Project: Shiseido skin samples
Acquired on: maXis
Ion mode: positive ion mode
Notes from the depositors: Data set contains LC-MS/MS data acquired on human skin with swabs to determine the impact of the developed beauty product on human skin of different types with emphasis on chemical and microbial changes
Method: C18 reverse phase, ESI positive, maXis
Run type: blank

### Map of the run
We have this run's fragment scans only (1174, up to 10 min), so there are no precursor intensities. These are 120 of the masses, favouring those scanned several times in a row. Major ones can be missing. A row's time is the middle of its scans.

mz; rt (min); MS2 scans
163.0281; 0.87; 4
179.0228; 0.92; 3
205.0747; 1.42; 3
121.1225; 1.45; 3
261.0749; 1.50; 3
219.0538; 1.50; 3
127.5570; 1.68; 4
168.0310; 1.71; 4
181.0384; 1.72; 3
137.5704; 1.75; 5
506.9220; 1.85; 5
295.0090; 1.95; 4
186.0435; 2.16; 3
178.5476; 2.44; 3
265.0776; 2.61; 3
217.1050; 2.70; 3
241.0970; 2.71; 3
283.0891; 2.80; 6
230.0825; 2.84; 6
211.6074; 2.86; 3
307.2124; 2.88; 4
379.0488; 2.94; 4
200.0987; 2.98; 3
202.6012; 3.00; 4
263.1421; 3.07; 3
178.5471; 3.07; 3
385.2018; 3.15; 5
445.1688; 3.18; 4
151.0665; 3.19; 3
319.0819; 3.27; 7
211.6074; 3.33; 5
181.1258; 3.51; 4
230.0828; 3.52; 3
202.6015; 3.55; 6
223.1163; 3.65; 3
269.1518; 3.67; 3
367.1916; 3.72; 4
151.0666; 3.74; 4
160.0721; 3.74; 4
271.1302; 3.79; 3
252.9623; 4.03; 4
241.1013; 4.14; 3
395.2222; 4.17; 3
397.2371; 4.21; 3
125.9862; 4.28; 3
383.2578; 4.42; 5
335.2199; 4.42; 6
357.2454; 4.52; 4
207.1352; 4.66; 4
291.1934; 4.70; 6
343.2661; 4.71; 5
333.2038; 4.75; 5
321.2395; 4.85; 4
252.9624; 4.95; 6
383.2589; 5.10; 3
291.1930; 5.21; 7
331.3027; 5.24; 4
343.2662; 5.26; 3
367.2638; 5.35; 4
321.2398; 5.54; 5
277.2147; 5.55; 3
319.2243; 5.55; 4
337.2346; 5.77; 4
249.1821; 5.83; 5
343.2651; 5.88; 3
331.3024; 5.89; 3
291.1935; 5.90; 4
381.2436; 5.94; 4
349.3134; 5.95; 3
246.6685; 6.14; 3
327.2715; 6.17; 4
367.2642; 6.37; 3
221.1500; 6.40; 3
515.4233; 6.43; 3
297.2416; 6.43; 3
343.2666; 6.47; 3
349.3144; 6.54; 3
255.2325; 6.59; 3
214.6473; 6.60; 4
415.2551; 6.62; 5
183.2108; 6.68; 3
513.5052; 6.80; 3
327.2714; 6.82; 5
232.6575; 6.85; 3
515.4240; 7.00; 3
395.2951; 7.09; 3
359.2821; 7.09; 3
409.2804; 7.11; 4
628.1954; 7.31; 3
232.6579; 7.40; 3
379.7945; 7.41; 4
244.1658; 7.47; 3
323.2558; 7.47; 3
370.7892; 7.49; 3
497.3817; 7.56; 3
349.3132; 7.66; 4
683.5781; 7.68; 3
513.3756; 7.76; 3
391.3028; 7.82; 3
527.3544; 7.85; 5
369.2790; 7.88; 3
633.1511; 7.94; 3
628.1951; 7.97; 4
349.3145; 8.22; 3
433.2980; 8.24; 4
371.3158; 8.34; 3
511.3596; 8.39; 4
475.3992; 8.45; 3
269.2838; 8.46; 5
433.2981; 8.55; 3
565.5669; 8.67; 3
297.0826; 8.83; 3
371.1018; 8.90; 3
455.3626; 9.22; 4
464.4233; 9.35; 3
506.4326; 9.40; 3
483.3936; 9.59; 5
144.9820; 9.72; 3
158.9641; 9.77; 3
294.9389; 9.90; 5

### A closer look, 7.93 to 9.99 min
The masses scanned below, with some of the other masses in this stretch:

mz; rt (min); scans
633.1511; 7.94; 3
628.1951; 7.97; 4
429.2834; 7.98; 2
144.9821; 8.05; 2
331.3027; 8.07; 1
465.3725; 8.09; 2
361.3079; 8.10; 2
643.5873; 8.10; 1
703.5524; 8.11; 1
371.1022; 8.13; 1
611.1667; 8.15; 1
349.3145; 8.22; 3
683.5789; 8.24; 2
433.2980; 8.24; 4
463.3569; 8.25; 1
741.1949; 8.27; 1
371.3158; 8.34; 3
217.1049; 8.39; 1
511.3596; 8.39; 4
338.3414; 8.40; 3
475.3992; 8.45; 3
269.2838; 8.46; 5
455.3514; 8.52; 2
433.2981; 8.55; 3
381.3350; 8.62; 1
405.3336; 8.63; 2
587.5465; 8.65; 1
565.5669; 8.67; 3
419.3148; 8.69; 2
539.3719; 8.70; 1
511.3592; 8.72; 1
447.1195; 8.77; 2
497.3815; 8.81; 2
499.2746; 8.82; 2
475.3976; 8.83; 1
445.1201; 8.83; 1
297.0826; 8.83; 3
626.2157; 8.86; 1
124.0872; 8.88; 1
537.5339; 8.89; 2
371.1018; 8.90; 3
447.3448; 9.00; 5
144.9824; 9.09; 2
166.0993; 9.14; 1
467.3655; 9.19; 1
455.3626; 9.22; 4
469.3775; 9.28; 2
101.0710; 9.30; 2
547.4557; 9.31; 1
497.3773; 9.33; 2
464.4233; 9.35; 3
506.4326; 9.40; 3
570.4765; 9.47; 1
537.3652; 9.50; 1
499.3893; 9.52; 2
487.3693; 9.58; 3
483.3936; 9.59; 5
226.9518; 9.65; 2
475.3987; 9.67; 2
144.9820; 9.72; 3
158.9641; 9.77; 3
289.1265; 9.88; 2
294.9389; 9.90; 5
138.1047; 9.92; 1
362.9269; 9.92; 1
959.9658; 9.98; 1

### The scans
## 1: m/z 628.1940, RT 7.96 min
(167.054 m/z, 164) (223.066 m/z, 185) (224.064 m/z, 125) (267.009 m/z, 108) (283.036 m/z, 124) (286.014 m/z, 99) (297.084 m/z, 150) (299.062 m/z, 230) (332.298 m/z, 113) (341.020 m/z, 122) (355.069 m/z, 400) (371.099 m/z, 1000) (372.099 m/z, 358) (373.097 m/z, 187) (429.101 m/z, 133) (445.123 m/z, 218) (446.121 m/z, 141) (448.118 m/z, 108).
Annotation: Tentative composition C27H34NO16+. (p = 0.59)

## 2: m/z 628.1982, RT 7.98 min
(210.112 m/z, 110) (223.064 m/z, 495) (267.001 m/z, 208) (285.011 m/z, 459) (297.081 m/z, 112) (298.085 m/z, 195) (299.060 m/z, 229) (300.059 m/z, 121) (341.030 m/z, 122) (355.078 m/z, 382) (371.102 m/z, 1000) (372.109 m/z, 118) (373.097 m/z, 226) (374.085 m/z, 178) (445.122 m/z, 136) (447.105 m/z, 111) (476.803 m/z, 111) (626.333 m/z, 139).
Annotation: Reads as siloxane background ion. A better scan would help confirm this. (p = 0.86)

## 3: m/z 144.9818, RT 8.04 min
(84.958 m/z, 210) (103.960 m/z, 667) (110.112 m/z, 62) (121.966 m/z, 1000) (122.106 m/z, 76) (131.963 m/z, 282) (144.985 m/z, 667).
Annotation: Reads as inorganic or metal-containing ion. (p = 0.80)

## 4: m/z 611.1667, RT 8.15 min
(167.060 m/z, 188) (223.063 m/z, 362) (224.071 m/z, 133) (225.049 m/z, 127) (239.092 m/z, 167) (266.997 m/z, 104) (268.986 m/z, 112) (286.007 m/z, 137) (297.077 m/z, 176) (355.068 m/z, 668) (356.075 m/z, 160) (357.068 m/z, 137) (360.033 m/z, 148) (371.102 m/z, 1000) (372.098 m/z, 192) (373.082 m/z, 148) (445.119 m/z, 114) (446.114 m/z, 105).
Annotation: Tentative composition C27H31O16+. Another ion of the same compound would help confirm this.

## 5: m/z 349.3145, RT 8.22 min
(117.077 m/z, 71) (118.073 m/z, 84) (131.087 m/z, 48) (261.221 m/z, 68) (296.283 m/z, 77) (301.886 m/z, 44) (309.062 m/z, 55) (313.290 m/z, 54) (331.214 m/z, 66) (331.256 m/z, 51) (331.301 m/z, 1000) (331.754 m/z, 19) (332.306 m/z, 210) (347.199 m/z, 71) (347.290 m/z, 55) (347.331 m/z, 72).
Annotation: Formula candidates: C23H41O2+ 0.62. If right, neutral C23H40O2, [M+H]+. Assuming C23H41O2+: assigned product ions: 331.301 C23H39O+, 261.221 C18H29O+.

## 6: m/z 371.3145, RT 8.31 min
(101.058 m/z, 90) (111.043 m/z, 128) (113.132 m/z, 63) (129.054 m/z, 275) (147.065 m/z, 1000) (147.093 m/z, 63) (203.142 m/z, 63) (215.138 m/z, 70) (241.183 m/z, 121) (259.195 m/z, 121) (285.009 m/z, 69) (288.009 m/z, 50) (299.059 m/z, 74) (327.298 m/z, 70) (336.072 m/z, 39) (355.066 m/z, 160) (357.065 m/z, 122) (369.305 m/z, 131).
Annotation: Tentative composition C22H43O4+. (p = 0.87)

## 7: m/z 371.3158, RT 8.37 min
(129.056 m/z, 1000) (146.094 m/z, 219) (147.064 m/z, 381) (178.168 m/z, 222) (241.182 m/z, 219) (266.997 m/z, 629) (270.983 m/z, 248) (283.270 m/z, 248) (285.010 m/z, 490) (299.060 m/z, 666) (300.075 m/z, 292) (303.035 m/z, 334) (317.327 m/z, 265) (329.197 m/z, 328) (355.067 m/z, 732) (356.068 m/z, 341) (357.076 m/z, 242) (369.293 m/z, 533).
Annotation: Composition C22H43O4+; not identified further. A better scan would help confirm this. Much of the strong signal is not assigned to this ion.

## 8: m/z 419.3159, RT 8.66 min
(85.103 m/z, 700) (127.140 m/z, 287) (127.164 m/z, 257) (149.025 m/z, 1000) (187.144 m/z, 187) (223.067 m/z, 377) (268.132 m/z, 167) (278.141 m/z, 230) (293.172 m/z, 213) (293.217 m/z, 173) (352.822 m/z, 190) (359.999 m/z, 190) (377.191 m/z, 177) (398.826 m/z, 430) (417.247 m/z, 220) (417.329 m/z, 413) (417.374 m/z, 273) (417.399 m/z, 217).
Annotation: Tentative composition C26H43O4+. Much of the strong signal is not assigned to this ion.

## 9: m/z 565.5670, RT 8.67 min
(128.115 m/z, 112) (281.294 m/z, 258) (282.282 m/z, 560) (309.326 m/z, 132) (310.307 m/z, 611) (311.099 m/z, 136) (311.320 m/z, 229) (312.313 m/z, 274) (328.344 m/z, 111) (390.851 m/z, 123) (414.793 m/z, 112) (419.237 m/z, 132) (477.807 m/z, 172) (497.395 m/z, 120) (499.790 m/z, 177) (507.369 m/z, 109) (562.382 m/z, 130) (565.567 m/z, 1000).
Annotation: Composition C36H73N2O2+; not identified further. A better scan would help confirm this.

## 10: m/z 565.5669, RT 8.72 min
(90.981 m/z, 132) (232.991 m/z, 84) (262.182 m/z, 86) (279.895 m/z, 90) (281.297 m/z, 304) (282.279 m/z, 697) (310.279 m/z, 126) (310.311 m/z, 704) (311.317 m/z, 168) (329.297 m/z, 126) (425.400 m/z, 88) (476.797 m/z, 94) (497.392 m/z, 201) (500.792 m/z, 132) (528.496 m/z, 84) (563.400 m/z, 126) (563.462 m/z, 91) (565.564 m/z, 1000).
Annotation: [M+H]+ of C36H72N2O2; a weak lead is N-[2-(hexadecanoylamino)ethyl]octadecanamide, CCCCCCCCCCCCCCCCCC(=O)NCCNC(=O)CCCCCCCCCCCCCCC or something close to it. A better scan would help confirm this. (p = 0.69)

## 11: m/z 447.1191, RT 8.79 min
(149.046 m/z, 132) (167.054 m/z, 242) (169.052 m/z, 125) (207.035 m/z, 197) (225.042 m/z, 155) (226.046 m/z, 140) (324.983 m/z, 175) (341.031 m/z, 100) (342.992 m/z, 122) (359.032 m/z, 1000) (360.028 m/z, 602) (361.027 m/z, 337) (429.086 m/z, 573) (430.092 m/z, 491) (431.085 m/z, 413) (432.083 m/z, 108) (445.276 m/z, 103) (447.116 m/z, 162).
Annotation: Neutral losses: NH3 to 430.092. Formula candidates: C24H19N2O7+ 0.28; C25H23N2O2S2+ 0.08.

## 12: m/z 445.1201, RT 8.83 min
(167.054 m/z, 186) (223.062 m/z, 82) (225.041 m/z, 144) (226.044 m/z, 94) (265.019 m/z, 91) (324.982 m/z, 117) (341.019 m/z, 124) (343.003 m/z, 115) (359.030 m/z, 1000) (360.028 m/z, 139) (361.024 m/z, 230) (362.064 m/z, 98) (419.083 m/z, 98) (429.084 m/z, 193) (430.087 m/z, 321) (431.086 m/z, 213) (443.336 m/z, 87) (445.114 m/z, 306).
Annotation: Reads as siloxane background ion. (p = 0.95)

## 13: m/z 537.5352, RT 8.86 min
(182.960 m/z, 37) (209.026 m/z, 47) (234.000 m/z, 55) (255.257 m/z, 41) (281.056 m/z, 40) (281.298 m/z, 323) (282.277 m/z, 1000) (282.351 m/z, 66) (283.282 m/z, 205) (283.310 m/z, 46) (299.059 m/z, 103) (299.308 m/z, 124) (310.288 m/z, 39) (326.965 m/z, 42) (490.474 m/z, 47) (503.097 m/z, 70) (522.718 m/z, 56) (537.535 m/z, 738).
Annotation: [M+H]+ of C34H68N2O2; a weak lead is N-[2-(hexadecanoylamino)ethyl]hexadecanamide, CCCCCCCCCCCCCCCC(=O)NCCNC(=O)CCCCCCCCCCCCCCC or something close to it. (p = 0.66) Likely class: Fatty Acyls.

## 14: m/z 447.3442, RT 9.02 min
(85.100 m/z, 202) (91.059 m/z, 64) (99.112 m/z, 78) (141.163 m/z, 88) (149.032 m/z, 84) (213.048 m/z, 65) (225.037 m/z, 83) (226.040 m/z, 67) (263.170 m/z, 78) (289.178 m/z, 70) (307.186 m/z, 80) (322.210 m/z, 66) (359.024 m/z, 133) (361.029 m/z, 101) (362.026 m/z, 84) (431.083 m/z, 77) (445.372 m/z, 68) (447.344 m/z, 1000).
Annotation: Composition C28H47O4+; not identified further. A better scan would help confirm this.

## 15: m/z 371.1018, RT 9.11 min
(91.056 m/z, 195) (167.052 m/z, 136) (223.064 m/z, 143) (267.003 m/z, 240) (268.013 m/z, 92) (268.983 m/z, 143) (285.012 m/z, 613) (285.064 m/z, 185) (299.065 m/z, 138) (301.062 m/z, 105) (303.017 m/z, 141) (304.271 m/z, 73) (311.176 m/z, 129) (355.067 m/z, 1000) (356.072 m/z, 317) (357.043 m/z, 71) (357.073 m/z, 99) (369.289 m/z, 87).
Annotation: Reads as siloxane background ion. (p = 0.95)

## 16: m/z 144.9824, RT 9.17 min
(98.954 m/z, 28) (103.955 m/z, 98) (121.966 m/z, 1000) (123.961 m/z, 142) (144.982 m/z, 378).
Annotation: Reads as inorganic or metal-containing ion. (p = 0.80)

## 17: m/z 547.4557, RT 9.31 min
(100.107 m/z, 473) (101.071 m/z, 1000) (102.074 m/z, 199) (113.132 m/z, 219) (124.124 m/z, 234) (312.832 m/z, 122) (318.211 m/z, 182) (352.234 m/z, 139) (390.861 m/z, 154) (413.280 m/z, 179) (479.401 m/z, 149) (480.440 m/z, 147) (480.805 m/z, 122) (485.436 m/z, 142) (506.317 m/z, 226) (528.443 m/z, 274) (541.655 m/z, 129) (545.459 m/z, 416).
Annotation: Small ions: 113.132 C8H17+, 101.071 C4H9N2O+.

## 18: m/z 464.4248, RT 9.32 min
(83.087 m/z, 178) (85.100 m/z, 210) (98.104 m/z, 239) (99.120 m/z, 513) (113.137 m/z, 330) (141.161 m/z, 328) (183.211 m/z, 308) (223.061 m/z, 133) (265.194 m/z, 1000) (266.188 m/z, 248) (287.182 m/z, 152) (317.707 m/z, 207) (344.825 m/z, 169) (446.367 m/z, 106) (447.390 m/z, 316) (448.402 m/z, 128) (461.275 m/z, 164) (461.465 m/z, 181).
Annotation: Small ions: 85.100 C6H13+, 83.087 C6H11+.

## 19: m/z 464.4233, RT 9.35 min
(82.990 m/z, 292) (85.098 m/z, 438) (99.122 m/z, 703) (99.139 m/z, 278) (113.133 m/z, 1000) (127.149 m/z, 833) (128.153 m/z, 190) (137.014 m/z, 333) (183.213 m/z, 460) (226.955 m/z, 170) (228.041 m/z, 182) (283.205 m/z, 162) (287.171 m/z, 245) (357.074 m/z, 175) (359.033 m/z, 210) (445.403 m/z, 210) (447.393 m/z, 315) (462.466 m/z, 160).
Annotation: Neutral losses: NH3 to 447.393. Small ions: 127.149 C9H19+, 113.133 C8H17+.

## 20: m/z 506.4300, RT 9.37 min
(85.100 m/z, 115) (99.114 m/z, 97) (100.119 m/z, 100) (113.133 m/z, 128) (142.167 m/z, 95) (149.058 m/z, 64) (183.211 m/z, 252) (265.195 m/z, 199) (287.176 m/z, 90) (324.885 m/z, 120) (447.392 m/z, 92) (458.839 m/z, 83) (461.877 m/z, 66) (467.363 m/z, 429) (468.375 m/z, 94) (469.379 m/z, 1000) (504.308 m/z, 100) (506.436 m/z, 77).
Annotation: Small ions: 113.133 C8H17+, 85.100 C6H13+.

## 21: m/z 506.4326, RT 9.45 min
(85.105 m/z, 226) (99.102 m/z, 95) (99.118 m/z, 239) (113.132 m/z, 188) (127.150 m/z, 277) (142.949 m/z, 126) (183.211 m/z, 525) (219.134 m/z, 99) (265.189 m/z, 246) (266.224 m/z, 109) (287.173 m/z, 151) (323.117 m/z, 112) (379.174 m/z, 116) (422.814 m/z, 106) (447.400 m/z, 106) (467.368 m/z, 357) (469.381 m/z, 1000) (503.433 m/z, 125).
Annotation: Small ions: 127.150 C9H19+, 113.132 C8H17+, 99.118 C7H15+.

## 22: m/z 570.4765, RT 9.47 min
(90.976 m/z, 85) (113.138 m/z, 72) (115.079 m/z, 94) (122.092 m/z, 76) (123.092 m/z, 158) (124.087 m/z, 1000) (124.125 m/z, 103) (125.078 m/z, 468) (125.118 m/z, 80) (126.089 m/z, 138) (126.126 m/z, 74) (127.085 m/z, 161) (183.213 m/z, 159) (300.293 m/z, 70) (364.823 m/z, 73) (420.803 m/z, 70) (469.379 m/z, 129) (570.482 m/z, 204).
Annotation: Small ions: 126.126 C8H16N+, 123.092 C7H11N2+.

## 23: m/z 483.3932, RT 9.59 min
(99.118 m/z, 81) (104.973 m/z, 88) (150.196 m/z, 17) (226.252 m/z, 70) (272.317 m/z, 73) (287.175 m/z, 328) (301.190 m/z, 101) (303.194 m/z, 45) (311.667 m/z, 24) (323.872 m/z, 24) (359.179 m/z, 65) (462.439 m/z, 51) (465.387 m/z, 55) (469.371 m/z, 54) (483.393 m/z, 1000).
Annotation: Small ions: 99.118 C7H15+. Formula candidates: C31H51N2O2+ 0.21.

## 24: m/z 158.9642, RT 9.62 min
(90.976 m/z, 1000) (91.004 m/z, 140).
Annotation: Reads as salt cluster ion. A better scan would help confirm this. (p = 0.95)

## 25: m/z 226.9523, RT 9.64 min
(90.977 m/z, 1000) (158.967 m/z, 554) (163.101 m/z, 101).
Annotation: Reads as salt cluster ion. A better scan would help confirm this. (p = 0.95)

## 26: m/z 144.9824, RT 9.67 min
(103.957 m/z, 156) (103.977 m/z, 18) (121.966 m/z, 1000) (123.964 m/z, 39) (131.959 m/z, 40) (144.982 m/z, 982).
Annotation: Composition C5H2N2NaS+; not identified further. A better scan would help confirm this. Much of the strong signal is not assigned to this ion.

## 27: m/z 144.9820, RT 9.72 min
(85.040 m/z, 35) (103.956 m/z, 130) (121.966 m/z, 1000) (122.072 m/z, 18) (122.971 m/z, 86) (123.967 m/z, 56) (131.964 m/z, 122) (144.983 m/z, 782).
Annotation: Reads as inorganic or metal-containing ion. (p = 0.80)

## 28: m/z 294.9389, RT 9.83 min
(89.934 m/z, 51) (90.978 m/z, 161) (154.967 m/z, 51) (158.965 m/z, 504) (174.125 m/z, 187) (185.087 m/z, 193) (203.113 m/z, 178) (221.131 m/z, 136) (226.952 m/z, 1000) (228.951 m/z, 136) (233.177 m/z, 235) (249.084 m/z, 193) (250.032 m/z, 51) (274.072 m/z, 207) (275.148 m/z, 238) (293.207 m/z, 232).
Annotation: Reads as salt cluster ion. A better scan would help confirm this. (p = 0.94)

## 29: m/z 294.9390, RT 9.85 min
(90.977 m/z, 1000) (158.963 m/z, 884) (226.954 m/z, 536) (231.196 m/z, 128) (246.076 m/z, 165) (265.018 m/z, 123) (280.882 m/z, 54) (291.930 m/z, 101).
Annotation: Reads as salt cluster ion. (p = 0.97)

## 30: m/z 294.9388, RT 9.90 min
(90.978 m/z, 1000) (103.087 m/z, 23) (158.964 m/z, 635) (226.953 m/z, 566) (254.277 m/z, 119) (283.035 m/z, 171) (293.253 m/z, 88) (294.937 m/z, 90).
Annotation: Reads as salt cluster ion. (p = 0.97)

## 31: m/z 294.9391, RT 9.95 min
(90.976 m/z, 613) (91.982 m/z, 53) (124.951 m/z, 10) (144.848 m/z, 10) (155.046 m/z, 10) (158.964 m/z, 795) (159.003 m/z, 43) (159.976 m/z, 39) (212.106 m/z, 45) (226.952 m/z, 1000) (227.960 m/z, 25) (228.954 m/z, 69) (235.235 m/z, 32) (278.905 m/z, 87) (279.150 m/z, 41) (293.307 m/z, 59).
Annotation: Reads as salt cluster ion. (p = 0.97)

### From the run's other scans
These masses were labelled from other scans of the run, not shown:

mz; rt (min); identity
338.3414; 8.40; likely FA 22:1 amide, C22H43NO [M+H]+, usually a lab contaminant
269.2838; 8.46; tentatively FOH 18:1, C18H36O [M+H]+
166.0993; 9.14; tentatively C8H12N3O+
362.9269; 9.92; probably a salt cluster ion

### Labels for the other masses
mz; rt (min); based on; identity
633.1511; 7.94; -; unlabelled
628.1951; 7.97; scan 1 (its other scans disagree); tentatively C27H34NO16+
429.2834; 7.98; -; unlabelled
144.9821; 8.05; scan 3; probably an inorganic or metal-containing ion
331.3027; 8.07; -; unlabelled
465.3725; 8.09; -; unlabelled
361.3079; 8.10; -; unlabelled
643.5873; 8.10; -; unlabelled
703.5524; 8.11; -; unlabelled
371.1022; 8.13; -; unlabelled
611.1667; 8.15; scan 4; tentatively C27H31O16+
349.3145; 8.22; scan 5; unlabelled
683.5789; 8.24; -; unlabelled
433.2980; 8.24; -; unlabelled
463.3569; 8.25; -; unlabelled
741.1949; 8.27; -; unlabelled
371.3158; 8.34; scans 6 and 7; tentatively C22H43O4+
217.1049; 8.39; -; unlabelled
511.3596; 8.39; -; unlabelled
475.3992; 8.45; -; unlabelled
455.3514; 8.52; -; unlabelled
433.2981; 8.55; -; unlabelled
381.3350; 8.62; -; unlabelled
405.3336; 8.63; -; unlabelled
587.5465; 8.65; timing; probably [M+Na]+ of the molecule that gives 565.5669 (tentatively N-[2-(hexadecanoylamino)ethyl]octadecanamide or an isomer), usually a lab contaminant
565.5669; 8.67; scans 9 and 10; tentatively N-[2-(hexadecanoylamino)ethyl]octadecanamide or an isomer, C36H72N2O2 [M+H]+, usually a lab contaminant
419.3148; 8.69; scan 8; tentatively C26H43O4+ (the spectrum may be mixed)
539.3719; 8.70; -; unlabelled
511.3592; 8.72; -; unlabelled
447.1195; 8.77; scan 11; unlabelled
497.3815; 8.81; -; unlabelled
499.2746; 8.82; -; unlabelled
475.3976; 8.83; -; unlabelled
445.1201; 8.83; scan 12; probably a siloxane background ion
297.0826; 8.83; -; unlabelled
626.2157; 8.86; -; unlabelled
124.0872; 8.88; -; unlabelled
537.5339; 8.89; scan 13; tentatively N-[2-(hexadecanoylamino)ethyl]hexadecanamide or an isomer, C34H68N2O2 [M+H]+, usually a lab contaminant
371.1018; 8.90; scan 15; probably a siloxane background ion
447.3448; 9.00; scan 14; probably C28H47O4+
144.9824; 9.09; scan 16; probably an inorganic or metal-containing ion
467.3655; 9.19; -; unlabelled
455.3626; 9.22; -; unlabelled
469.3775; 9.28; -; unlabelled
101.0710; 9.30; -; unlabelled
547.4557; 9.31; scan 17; unlabelled
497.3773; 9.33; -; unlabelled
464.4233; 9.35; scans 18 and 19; unlabelled
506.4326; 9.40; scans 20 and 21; unlabelled
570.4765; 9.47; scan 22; unlabelled
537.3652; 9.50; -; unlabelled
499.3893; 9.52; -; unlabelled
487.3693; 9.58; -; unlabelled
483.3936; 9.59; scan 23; unlabelled
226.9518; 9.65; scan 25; probably a salt cluster ion
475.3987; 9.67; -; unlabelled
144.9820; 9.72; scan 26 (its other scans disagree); probably C5H2N2NaS+ (the spectrum may be mixed)
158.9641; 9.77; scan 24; probably a salt cluster ion
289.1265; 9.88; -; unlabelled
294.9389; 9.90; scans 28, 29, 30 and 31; probably a salt cluster ion
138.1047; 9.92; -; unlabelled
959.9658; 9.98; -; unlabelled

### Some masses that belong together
- At 8.67 min, 2 masses probably come from one molecule, tentatively N-[2-(hexadecanoylamino)ethyl]octadecanamide or an isomer (C36H72N2O2), usually a lab contaminant: 565.5669 [M+H]+ and 587.5465 [M+Na]+.